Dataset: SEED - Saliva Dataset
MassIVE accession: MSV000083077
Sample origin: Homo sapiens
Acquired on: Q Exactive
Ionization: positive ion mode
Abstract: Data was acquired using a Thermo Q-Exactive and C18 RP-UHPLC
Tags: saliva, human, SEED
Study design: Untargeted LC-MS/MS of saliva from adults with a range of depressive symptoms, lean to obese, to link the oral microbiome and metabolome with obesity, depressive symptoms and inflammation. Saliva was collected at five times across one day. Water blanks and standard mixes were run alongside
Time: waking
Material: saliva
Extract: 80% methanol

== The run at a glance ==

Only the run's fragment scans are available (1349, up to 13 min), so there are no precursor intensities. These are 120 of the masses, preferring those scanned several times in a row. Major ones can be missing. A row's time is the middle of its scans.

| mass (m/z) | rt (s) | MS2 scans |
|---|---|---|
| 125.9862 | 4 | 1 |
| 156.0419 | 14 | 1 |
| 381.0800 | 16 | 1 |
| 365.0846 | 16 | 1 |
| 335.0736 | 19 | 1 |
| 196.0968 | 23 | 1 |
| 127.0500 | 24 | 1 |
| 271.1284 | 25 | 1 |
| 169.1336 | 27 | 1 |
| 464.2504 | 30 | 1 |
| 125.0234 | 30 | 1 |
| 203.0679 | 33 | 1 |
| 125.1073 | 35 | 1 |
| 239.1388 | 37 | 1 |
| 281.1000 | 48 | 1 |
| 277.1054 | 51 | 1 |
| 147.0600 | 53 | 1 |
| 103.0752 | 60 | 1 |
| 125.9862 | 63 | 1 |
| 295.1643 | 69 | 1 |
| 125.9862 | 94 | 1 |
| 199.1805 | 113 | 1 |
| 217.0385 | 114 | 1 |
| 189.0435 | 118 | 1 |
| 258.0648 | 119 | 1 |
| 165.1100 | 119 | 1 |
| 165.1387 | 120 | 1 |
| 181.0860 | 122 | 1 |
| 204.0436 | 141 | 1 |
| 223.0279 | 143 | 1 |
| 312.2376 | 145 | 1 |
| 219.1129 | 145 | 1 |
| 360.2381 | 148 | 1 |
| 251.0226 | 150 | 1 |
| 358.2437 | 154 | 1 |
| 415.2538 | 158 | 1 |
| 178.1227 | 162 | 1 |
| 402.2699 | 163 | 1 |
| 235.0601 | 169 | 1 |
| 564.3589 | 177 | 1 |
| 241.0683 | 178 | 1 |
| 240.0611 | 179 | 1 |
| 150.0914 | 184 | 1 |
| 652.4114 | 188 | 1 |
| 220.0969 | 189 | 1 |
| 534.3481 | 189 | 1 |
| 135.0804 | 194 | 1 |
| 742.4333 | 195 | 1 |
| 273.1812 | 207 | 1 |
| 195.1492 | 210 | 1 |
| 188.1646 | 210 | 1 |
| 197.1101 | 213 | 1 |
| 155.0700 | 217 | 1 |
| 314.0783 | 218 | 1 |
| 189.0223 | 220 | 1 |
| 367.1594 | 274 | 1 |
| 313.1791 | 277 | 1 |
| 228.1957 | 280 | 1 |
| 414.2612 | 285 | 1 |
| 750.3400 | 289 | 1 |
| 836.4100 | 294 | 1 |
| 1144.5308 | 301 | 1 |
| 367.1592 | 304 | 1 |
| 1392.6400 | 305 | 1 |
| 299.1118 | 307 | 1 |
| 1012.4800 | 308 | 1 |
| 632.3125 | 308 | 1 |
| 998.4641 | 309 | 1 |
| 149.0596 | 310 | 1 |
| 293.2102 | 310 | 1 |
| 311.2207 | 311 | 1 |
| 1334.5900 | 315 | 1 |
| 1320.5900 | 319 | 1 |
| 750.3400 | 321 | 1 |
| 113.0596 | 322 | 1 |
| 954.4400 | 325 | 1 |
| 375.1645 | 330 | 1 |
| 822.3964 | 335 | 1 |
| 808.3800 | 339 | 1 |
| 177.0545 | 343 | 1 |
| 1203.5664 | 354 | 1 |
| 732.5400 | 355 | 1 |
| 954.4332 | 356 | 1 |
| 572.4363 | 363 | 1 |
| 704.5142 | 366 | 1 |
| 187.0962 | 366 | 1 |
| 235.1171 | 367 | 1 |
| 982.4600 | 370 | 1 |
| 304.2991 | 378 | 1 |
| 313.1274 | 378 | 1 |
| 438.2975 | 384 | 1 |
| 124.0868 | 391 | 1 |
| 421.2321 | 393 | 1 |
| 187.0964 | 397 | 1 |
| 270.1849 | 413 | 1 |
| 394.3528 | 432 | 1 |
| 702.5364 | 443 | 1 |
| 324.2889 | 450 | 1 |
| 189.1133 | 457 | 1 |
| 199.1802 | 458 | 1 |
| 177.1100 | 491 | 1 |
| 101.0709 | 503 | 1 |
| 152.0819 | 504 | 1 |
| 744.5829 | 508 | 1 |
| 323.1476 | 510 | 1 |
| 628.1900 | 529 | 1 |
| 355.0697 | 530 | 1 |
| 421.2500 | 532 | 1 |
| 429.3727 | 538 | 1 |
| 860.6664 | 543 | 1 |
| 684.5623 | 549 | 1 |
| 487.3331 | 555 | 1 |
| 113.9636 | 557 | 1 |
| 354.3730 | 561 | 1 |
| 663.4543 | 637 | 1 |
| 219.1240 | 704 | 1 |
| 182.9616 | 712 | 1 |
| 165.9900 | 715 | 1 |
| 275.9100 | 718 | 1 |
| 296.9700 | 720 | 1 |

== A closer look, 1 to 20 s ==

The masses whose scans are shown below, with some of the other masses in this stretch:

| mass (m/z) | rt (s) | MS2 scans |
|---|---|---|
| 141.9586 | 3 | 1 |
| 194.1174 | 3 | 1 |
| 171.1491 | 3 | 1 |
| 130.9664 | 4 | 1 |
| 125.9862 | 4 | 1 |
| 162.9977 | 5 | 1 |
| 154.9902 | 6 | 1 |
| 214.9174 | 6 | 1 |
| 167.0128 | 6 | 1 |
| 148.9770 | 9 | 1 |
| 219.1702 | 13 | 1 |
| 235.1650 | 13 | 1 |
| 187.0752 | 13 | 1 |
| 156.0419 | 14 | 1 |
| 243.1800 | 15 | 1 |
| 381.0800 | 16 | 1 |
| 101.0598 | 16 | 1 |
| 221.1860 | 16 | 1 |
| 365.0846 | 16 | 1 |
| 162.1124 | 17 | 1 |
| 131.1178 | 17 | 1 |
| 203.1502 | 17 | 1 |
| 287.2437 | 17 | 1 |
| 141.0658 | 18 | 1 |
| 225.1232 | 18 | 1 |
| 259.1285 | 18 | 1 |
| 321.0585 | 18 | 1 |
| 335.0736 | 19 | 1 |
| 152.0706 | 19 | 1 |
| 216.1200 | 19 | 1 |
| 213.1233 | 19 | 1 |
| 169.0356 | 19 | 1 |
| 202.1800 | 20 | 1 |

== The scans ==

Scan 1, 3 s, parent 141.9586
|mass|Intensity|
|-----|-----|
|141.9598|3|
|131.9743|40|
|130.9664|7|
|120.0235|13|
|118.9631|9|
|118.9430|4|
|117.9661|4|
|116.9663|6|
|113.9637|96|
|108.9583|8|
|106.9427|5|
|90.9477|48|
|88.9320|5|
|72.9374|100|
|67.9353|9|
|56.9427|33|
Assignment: Likely inorganic or metal-containing ion. Estimated probability 0.80.

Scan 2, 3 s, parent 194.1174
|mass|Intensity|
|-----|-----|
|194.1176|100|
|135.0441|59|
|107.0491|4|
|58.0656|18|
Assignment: Neutral losses: C3H9N to 135.0441. Tentatively (4-carboxyphenyl)methyl-trimethylazanium, C[N+](C)(C)Cc1ccc(C(=O)O)cc1 (C11H16NO2, [M]+). Estimated probability 0.58.
Candidates for C11H16NO2 [M]+, with the chance of each: (4-carboxyphenyl)methyl-trimethylazanium, C[N+](C)(C)Cc1ccc(C(=O)O)cc1 0.58 | (3-carboxyphenyl)methyl-trimethylazanium, C[N+](C)(C)Cc1cccc(C(=O)O)c1 0.06 | not listed 0.36

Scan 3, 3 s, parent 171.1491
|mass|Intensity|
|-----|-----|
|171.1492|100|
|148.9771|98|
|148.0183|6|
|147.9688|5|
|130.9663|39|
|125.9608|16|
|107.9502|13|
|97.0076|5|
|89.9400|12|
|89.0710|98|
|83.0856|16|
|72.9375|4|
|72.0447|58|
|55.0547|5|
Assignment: Tentatively 3-Cyclohexyl-1,1-dimethylurea, CN(C)C(=O)NC1CCCCC1 (C9H18N2O, [M+H]+).

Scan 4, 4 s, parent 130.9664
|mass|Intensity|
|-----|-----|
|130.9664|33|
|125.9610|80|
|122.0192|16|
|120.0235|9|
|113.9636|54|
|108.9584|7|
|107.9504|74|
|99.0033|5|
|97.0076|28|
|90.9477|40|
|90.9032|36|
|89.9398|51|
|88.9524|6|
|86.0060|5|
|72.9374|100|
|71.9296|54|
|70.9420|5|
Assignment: Likely inorganic or metal-containing ion. Estimated probability 0.80.

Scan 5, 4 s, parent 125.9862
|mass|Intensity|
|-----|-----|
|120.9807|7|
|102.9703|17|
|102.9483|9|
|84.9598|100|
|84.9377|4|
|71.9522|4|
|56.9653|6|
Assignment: Probably not a sample metabolite as such: calcium adduct ion, CaC3H4NO2+. Estimated probability 0.65.

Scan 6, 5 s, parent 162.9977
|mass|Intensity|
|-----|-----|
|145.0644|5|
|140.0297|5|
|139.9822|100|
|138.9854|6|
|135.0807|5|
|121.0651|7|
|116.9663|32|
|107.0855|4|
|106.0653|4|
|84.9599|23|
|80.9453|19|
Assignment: Likely inorganic or metal-containing ion. Estimated probability 0.80.

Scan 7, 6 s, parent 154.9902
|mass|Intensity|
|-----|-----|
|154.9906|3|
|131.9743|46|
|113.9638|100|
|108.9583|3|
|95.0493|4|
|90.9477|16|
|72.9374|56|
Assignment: Likely inorganic or metal-containing ion. Estimated probability 0.80.

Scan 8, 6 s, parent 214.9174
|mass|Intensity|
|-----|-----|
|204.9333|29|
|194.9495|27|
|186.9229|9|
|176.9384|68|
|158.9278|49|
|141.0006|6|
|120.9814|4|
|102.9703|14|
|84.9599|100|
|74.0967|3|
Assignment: Likely inorganic or metal-containing ion. Estimated probability 0.80.

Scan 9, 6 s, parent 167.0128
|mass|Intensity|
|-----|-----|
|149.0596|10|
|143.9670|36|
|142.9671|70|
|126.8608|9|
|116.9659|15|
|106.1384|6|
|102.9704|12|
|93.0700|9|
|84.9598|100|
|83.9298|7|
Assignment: Likely inorganic or metal-containing ion. Estimated probability 0.80.

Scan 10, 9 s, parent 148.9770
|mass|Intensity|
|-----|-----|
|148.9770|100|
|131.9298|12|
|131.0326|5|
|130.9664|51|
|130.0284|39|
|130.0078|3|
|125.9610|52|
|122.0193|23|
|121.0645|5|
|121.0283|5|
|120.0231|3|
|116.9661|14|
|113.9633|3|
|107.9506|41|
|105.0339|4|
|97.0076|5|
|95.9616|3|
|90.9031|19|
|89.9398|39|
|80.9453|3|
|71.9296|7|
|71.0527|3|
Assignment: Likely inorganic or metal-containing ion. Estimated probability 0.80.

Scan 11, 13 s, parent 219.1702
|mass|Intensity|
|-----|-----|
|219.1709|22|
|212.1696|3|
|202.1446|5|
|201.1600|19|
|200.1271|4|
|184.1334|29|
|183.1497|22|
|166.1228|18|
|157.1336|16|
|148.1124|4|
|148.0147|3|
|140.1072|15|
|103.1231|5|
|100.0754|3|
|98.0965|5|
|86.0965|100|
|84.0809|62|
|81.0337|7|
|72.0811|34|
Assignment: Ion formula C10H23N2O3+; adduct and structure open. Estimated probability 0.99.

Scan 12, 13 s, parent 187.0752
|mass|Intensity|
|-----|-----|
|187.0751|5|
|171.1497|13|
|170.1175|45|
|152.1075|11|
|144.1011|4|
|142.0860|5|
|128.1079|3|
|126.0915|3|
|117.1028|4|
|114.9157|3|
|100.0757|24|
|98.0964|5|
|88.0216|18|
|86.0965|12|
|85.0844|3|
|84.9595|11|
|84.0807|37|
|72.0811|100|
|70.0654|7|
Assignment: Fragments with one fitting formula: 152.1075 C9H14NO+, 84.0807 C5H10N+, 72.0811 C4H10N+, 70.0654 C4H8N+. Often a marker: 84.0807 (lysine or pipecolate immonium); isomers are possible. No formula scored well. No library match.

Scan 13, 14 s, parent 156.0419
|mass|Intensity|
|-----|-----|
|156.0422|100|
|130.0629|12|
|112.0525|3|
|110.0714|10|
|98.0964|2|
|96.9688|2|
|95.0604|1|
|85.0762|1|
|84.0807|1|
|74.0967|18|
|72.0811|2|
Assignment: Likely inorganic or metal-containing ion. This scan alone may not settle the call. Estimated probability 0.78.

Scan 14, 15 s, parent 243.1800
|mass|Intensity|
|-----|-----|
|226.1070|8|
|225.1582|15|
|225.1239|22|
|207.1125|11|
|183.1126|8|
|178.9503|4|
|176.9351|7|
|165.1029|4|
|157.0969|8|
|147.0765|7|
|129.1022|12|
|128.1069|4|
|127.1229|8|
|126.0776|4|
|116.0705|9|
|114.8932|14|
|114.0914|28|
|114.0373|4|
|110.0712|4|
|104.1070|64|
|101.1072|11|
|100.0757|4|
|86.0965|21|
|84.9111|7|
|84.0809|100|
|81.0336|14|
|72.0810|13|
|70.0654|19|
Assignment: Fragments with one fitting formula: 114.0914 C6H12NO+, 104.1070 C5H14NO+, 86.0965 C5H12N+, 84.0809 C5H10N+, 70.0654 C4H8N+. Often a marker: 104.1070 (choline), 86.0965 (leucine or isoleucine immonium), 84.0809 (lysine or pipecolate immonium); isomers are possible. No formula scored well. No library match.

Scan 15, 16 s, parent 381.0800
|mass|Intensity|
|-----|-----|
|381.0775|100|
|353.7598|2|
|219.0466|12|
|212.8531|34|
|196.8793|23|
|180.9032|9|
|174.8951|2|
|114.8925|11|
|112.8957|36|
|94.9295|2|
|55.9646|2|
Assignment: Likely inorganic or metal-containing ion. Estimated probability 0.80.

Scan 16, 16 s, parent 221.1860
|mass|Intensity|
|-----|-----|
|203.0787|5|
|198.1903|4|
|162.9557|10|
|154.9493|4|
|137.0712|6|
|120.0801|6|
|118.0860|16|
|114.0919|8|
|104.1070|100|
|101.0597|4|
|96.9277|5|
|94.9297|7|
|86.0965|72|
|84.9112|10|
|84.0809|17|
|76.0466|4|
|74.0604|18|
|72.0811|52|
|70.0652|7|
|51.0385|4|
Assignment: Tentative composition C10H25N2O3+. Estimated probability 0.61.

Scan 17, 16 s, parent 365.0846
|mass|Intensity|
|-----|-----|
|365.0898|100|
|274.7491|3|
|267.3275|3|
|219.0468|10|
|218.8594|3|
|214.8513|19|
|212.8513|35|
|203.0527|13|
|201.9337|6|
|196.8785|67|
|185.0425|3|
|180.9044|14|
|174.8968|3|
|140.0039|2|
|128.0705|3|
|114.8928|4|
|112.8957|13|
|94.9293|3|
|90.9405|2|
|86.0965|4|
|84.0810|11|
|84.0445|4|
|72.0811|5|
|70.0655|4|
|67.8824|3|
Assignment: Fragments with one fitting formula: 86.0965 C5H12N+, 84.0810 C5H10N+, 84.0445 C4H6NO+, 72.0811 C4H10N+, 70.0655 C4H8N+. Often a marker: 84.0810 (lysine or pipecolate immonium); isomers are possible. No formula scored well. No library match.

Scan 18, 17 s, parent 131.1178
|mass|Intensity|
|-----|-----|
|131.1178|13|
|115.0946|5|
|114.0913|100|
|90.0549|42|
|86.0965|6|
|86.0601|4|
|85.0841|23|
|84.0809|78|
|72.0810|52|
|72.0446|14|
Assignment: Ion formula C6H15N2O+; adduct and structure open. May be an in-source fragment. Estimated probability 0.90.

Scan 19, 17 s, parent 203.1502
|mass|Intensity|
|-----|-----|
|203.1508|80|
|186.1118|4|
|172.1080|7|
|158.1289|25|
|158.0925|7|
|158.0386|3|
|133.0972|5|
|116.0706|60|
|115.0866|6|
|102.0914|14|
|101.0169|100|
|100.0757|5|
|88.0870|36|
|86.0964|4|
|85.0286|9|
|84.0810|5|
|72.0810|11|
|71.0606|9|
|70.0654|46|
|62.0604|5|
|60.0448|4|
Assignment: Neutral losses: CH3NO to 158.1289. Ion C8H19N4O2+, likely [M+H]+ of C8H18N4O2; structure open. Estimated probability 0.95.
Candidates for C8H18N4O2 [M+H]+, with the chance of each: Symmetric dimethylarginine, CN=C(NC)NCCCC(N)C(=O)O 0.28 | not listed 0.72

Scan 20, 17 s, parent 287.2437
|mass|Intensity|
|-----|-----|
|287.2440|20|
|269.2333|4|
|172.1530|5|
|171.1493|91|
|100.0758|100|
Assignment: Likely N1,N12-Diacetylspermine, CC(=O)NCCCNCCCCNCCCNC(C)=O (C14H30N4O2, [M+H]+). Estimated probability 0.73.
Candidates for C14H30N4O2 [M+H]+, with the chance of each: N1,N12-Diacetylspermine, CC(=O)NCCCNCCCCNCCCNC(C)=O 0.73 | not listed 0.27

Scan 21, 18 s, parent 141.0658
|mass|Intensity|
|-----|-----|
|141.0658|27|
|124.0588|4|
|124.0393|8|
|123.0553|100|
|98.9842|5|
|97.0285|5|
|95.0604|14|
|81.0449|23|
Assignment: Neutral losses: H2O to 123.0553, CH2O2 to 95.0604, C2H4O2 to 81.0449. Tentatively imidazole propionate, O=C(O)CCc1c[nH]cn1 (C6H8N2O2, [M+H]+). Estimated probability 0.52.
Candidates for C6H8N2O2 [M+H]+, with the chance of each: imidazole propionate, O=C(O)CCc1c[nH]cn1 0.52 | 2-(1,2-dihydropyrazin-2-yl)acetic acid, O=C(O)CC1C=NC=CN1 0.05 | not listed 0.43

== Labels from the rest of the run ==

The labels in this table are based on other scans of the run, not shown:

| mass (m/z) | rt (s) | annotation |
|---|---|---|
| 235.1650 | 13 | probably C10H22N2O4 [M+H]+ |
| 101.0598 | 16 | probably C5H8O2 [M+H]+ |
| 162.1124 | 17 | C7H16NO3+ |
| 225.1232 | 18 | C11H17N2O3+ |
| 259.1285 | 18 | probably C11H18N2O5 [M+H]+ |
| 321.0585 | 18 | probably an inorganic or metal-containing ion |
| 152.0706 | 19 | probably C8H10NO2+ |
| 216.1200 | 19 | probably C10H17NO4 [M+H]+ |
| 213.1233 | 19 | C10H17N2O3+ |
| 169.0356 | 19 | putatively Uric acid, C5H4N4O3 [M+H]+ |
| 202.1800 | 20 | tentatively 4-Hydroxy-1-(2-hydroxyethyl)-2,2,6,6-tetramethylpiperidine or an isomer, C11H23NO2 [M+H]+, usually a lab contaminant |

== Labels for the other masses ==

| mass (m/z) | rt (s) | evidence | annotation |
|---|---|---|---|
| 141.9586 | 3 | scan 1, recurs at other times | probably an inorganic or metal-containing ion (perhaps background, or a peak's tail) |
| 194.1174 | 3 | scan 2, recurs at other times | tentatively (4-carboxyphenyl)methyl-trimethylazanium, C11H16NO2 [M]+, usually a lab contaminant (perhaps background, or a peak's tail) |
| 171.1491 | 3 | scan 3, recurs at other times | tentatively 3-Cyclohexyl-1,1-dimethylurea, C9H18N2O [M+H]+ (perhaps background, or a peak's tail) |
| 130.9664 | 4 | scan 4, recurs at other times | probably an inorganic or metal-containing ion (perhaps background, or a peak's tail) |
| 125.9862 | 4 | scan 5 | probably a calcium adduct ion |
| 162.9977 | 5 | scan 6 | probably an inorganic or metal-containing ion |
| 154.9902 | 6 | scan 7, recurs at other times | probably an inorganic or metal-containing ion (perhaps background, or a peak's tail) |
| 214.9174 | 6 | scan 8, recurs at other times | probably an inorganic or metal-containing ion (perhaps background, or a peak's tail) |
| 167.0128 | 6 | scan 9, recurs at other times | probably an inorganic or metal-containing ion (perhaps background, or a peak's tail) |
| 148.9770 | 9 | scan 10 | probably an inorganic or metal-containing ion |
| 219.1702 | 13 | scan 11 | C10H23N2O3+ |
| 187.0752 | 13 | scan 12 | no label |
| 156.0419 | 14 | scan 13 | probably an inorganic or metal-containing ion |
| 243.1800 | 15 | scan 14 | no label |
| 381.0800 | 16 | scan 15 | probably an inorganic or metal-containing ion |
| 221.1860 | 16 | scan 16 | tentatively C10H25N2O3+ |
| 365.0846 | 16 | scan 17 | no label |
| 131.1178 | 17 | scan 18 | probably C6H15N2O+ |
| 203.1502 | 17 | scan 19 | probably C8H18N4O2 [M+H]+ |
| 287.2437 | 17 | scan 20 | likely N1,N12-Diacetylspermine, C14H30N4O2 [M+H]+ |
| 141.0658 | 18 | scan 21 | tentatively imidazole propionate, C6H8N2O2 [M+H]+ |
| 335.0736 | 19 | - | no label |